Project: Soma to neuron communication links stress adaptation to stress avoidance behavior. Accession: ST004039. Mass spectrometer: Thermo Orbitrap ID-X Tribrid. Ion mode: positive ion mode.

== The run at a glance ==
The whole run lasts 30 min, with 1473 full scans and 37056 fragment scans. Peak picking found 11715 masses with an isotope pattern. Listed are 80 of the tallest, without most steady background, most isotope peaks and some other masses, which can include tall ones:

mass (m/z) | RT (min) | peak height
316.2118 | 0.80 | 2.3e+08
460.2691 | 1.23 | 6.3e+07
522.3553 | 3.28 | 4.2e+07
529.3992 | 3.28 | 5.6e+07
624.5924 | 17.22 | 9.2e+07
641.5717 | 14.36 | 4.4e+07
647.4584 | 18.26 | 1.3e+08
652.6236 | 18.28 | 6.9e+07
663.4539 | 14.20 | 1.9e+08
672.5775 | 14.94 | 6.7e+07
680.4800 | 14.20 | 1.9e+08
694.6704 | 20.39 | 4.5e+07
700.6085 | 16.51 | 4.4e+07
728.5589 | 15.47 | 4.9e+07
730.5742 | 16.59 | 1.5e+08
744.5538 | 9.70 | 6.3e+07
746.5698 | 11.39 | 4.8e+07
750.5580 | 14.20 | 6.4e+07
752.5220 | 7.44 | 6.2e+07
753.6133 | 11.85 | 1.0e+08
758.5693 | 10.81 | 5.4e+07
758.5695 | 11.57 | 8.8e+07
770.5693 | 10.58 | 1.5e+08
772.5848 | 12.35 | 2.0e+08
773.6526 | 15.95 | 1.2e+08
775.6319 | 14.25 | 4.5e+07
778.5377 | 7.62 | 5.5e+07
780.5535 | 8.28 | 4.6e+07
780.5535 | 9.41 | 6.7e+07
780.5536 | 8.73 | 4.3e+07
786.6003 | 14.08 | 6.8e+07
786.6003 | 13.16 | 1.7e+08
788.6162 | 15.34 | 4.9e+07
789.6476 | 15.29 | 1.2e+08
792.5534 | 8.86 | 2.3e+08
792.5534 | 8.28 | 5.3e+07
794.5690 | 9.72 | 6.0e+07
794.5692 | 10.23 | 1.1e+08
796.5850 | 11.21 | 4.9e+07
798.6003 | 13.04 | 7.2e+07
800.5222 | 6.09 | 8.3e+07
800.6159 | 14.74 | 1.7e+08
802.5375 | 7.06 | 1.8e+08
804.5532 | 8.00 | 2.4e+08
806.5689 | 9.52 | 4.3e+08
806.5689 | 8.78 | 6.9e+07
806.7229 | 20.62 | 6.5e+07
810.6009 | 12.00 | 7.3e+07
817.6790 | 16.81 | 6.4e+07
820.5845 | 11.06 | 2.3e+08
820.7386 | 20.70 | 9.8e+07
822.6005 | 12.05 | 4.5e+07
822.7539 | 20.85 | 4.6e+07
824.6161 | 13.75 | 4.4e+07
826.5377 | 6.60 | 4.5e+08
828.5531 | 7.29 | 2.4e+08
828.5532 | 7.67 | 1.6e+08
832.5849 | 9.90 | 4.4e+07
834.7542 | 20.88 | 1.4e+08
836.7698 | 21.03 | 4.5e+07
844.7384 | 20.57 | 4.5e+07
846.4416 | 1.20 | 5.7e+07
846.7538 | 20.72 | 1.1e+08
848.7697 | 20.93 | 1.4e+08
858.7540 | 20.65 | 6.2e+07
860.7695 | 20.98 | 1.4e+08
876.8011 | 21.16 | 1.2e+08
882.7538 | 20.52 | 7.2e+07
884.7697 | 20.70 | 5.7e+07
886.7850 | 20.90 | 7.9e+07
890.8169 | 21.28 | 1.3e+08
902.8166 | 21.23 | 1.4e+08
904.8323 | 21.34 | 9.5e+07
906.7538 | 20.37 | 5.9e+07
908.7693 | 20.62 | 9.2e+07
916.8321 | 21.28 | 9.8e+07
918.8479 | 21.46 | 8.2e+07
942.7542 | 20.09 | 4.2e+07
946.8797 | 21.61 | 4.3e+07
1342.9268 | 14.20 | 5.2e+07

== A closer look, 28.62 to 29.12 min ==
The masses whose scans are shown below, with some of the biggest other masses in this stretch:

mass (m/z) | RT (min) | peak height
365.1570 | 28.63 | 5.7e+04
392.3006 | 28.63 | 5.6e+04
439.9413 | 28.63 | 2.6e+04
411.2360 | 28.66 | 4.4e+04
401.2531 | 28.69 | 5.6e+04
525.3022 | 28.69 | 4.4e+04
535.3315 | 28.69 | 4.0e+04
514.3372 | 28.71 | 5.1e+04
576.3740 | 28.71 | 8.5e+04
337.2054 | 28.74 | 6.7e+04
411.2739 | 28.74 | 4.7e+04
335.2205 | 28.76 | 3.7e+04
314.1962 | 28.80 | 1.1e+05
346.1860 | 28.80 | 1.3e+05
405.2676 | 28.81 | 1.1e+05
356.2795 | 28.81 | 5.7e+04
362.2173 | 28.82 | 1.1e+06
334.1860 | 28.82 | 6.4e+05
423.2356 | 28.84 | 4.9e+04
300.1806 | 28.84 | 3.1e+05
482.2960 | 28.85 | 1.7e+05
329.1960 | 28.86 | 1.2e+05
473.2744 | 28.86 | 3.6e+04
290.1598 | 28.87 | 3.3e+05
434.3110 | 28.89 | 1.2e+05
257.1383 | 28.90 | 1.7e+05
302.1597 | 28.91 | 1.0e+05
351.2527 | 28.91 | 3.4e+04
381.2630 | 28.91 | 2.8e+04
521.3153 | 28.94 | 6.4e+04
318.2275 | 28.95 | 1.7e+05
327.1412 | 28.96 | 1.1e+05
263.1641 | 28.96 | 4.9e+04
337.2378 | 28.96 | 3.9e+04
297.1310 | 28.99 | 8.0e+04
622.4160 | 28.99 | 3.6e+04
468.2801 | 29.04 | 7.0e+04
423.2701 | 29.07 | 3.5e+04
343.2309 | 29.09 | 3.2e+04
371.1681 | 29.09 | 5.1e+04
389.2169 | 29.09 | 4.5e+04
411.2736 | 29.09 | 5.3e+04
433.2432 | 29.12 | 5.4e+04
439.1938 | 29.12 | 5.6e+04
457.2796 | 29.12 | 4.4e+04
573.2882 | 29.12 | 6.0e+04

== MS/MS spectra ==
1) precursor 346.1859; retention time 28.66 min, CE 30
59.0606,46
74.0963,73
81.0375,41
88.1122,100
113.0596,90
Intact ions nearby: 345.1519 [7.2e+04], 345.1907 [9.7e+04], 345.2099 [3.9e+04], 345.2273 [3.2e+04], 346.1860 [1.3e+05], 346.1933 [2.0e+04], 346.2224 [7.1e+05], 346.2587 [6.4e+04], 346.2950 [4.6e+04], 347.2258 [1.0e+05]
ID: Best ion formula, uncertain: C16H28NO7+. This scan alone may not settle the call. Confidence 0.86. The spectrum may be mixed.
Fragment ions:
  74.0963 = C4H12N+
  88.1122 = C5H14N+
  113.0596 = C6H9O2+

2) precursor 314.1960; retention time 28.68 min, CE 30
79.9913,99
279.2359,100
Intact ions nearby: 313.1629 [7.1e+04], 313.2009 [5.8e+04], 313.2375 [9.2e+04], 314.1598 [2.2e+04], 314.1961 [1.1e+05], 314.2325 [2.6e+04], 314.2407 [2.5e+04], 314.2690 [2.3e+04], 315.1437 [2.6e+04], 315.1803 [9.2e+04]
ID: Best ion formula, uncertain: C16H28NO5+. This ion alone may not settle the call. Some main peaks are unassigned, so the spectrum may be mixed. The spectrum may be mixed.

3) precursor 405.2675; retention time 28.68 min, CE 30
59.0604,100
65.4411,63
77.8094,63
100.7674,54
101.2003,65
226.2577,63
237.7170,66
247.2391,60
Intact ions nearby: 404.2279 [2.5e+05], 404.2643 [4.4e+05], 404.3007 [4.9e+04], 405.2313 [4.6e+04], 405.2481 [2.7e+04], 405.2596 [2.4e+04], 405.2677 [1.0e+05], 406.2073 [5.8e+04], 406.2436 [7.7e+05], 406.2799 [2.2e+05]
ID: Best ion formula, uncertain: C20H38NO7+. The selected precursor is its M+1 isotope peak. The spectrum may be mixed.

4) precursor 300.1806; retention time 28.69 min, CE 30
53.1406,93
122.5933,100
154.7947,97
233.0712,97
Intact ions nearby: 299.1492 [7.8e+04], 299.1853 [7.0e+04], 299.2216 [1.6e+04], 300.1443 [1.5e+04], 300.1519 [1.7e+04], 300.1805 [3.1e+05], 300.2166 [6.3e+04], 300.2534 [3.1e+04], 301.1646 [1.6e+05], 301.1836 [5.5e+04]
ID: The ion is C15H26NO5+. This scan alone may not settle the call. Some main peaks are unassigned, so the spectrum may be mixed.

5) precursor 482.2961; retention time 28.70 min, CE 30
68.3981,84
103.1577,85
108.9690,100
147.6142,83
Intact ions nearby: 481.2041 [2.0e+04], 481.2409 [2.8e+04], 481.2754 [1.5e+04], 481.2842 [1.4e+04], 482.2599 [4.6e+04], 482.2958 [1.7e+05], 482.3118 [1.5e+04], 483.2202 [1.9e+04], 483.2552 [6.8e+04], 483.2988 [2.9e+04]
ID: Best ion formula, uncertain: C22H44NO10+. This ion alone may not settle the call. Some main peaks are unassigned, so the spectrum may be mixed.

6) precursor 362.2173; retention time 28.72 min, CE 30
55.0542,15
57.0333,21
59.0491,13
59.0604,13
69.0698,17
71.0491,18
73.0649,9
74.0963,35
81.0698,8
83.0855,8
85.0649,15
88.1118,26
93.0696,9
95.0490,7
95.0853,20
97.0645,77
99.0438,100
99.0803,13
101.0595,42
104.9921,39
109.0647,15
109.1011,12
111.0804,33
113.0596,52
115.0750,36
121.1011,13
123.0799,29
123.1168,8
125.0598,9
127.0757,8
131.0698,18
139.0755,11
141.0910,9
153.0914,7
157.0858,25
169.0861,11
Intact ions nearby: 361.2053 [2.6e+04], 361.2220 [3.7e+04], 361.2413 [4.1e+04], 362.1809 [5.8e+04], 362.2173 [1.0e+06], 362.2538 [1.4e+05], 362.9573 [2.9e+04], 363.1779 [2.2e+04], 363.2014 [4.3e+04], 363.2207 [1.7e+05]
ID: The ion is C17H32NO7+. Confidence 0.97.
Fragment ions:
  55.0542 = C4H7+
  57.0333 = C3H5O+
  59.0491 = C3H7O+
  69.0698 = C5H9+
  71.0491 = C4H7O+
  73.0649 = C4H9O+
  81.0698 = C6H9+
  83.0855 = C6H11+
  85.0649 = C5H9O+
  93.0696 = C7H9+
  95.0490 = C6H7O+
  95.0853 = C7H11+
  97.0645 = C6H9O+
  99.0438 = C5H7O2+
  99.0803 = C6H11O+
  101.0595 = C5H9O2+
  109.0647 = C7H9O+
  109.1011 = C8H13+
  111.0804 = C7H11O+
  113.0596 = C6H9O2+
  115.0750 = C6H11O2+
  121.1011 = C9H13+
  123.0799 = C8H11O+
  123.1168 = C9H15+
  125.0598 = C7H9O2+
  127.0757 = C7H11O2+
  131.0698 = C6H11O3+
  139.0755 = C8H11O2+
  141.0910 = C8H13O2+
  153.0914 = C9H13O2+
  157.0858 = C8H13O3+
  169.0861 = C9H13O3+

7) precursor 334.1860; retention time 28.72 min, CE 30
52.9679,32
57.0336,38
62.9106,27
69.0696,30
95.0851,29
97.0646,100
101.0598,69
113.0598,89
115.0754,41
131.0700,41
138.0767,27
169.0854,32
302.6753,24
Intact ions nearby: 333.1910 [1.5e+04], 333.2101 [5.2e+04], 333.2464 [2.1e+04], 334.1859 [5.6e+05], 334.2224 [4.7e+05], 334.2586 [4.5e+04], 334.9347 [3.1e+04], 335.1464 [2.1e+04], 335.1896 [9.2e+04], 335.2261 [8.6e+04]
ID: The ion is C15H28NO7+. Confidence 0.97.
Fragment ions:
  57.0336 = C3H5O+
  69.0696 = C5H9+
  95.0851 = C7H11+
  97.0646 = C6H9O+
  101.0598 = C5H9O2+
  113.0598 = C6H9O2+
  115.0754 = C6H11O2+
  131.0700 = C6H11O3+
  169.0854 = C9H13O3+

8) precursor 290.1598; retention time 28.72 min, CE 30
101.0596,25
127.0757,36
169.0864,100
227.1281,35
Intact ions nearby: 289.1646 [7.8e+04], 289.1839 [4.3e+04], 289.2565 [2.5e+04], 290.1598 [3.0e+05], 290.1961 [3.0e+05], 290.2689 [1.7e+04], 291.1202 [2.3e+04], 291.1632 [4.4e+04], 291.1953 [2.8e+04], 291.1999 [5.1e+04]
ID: The ion is C13H24NO6+. Confidence 0.95.
Fragment ions:
  101.0596 = C5H9O2+
  127.0757 = C7H11O2+
  169.0864 = C9H13O3+
  227.1281 = C12H19O4+ (loss of CH5NO2)

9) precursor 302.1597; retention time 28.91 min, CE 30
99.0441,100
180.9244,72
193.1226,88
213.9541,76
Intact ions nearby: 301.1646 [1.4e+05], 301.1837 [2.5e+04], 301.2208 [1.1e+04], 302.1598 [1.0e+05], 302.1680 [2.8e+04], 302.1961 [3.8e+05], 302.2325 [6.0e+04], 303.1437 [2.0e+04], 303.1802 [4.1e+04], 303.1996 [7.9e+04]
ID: Best ion formula, uncertain: C14H24NO6+. Confidence 0.59. The spectrum may be mixed.
Fragment ions:
  99.0441 = C5H7O2+
  193.1226 = C12H17O2+

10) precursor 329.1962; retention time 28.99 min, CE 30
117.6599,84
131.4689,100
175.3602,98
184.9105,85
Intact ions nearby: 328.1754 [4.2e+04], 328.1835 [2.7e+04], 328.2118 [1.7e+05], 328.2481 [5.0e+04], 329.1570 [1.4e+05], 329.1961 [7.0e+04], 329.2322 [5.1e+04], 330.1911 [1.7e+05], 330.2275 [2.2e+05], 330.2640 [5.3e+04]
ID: Best ion formula, uncertain: C17H29O6+. This ion alone may not settle the call. Some main peaks are unassigned, so the spectrum may be mixed. The spectrum may be mixed.

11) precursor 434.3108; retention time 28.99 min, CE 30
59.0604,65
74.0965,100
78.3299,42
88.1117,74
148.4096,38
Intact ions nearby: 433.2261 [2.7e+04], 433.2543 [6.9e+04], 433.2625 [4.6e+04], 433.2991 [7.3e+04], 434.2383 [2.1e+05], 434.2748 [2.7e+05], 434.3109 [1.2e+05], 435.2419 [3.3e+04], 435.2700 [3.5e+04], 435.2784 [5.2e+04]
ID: Best ion formula, uncertain: C22H44NO7+. This scan alone may not settle the call. Confidence 0.88. The spectrum may be mixed.
Fragment ions:
  74.0965 = C4H12N+
  88.1117 = C5H14N+

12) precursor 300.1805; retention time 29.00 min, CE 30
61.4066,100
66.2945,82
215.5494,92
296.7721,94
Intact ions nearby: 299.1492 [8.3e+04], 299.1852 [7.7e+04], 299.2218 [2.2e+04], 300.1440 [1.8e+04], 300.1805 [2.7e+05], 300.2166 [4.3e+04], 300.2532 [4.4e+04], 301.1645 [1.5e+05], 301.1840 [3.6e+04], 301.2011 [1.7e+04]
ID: Best ion formula, uncertain: C15H26NO5+. This scan alone may not settle the call. Some main peaks are unassigned, so the spectrum may be mixed.

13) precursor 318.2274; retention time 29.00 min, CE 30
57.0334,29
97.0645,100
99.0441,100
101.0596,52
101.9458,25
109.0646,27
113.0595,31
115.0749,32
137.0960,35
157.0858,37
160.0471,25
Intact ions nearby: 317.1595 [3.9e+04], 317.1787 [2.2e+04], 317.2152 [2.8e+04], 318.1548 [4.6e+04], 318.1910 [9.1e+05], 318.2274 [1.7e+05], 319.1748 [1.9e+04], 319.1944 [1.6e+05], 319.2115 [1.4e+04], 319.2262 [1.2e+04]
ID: Best ion formula, uncertain: C16H32NO5+. Confidence 0.83. The spectrum may be mixed.
Fragment ions:
  57.0334 = C3H5O+
  97.0645 = C6H9O+
  99.0441 = C5H7O2+
  101.0596 = C5H9O2+
  109.0646 = C7H9O+
  113.0595 = C6H9O2+
  115.0749 = C6H11O2+
  137.0960 = C9H13O+
  157.0858 = C8H13O3+

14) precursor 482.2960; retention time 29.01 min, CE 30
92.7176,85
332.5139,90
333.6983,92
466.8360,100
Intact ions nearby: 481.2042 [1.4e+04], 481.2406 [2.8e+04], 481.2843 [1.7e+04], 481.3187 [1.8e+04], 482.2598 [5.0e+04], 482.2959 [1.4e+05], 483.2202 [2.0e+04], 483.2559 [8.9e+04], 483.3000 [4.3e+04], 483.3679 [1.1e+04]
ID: Best ion formula, uncertain: C22H44NO10+. This ion alone may not settle the call. Some main peaks are unassigned, so the spectrum may be mixed.

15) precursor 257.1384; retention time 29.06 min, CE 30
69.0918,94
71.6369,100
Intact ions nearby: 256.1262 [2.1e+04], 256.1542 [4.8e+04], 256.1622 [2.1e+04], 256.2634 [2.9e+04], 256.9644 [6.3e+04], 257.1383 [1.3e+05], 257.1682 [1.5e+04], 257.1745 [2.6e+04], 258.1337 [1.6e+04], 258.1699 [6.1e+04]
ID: The ion is C13H21O5+. This ion alone may not settle the call. Some main peaks are unassigned, so the spectrum may be mixed. The spectrum may be mixed.

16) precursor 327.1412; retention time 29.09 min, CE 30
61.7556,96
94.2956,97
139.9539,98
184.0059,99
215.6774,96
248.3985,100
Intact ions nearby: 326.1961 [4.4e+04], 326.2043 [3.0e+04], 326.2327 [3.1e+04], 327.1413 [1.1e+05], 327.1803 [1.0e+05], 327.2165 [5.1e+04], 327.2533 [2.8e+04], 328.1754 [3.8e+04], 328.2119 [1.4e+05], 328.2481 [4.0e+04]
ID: The ion is C14H24NaO7+. This ion alone may not settle the call. Some main peaks are unassigned, so the spectrum may be mixed. The spectrum may be mixed.

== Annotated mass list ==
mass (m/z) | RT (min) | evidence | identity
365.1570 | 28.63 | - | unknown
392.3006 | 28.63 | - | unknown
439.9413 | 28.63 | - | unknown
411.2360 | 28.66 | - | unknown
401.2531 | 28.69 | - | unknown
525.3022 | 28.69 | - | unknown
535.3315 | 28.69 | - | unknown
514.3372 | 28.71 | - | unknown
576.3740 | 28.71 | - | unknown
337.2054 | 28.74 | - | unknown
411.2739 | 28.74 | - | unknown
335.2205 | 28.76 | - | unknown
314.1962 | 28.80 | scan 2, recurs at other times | tentatively C16H28NO5+ (the spectrum may be mixed) (perhaps background, or a peak's tail)
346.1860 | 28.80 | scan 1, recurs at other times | tentatively C16H28NO7+ (the spectrum may be mixed) (perhaps background, or a peak's tail)
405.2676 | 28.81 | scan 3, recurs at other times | perhaps an isotope peak of C20H38NO7+ (perhaps background, or a peak's tail)
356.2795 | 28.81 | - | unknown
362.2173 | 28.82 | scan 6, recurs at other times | C17H32NO7+ (perhaps background, or a peak's tail)
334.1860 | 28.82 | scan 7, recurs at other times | C15H28NO7+ (perhaps background, or a peak's tail)
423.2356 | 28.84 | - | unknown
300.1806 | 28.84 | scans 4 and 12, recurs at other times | probably C15H26NO5+ (the spectrum may be mixed) (perhaps background, or a peak's tail)
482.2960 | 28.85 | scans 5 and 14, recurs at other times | tentatively C22H44NO10+ (the spectrum may be mixed) (perhaps background, or a peak's tail)
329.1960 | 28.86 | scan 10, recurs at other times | tentatively C17H29O6+ (the spectrum may be mixed) (perhaps background, or a peak's tail)
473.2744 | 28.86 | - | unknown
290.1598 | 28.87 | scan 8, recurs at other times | C13H24NO6+ (perhaps background, or a peak's tail)
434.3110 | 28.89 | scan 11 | tentatively C22H44NO7+ (the spectrum may be mixed)
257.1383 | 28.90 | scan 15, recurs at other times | probably C13H21O5+ (the spectrum may be mixed) (perhaps background, or a peak's tail)
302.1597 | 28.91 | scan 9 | tentatively C14H24NO6+ (the spectrum may be mixed)
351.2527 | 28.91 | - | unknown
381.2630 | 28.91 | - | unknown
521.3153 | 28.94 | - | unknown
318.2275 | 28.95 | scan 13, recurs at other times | tentatively C16H32NO5+ (the spectrum may be mixed) (perhaps background, or a peak's tail)
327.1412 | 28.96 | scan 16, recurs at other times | probably C14H24NaO7+ (the spectrum may be mixed) (perhaps background, or a peak's tail)
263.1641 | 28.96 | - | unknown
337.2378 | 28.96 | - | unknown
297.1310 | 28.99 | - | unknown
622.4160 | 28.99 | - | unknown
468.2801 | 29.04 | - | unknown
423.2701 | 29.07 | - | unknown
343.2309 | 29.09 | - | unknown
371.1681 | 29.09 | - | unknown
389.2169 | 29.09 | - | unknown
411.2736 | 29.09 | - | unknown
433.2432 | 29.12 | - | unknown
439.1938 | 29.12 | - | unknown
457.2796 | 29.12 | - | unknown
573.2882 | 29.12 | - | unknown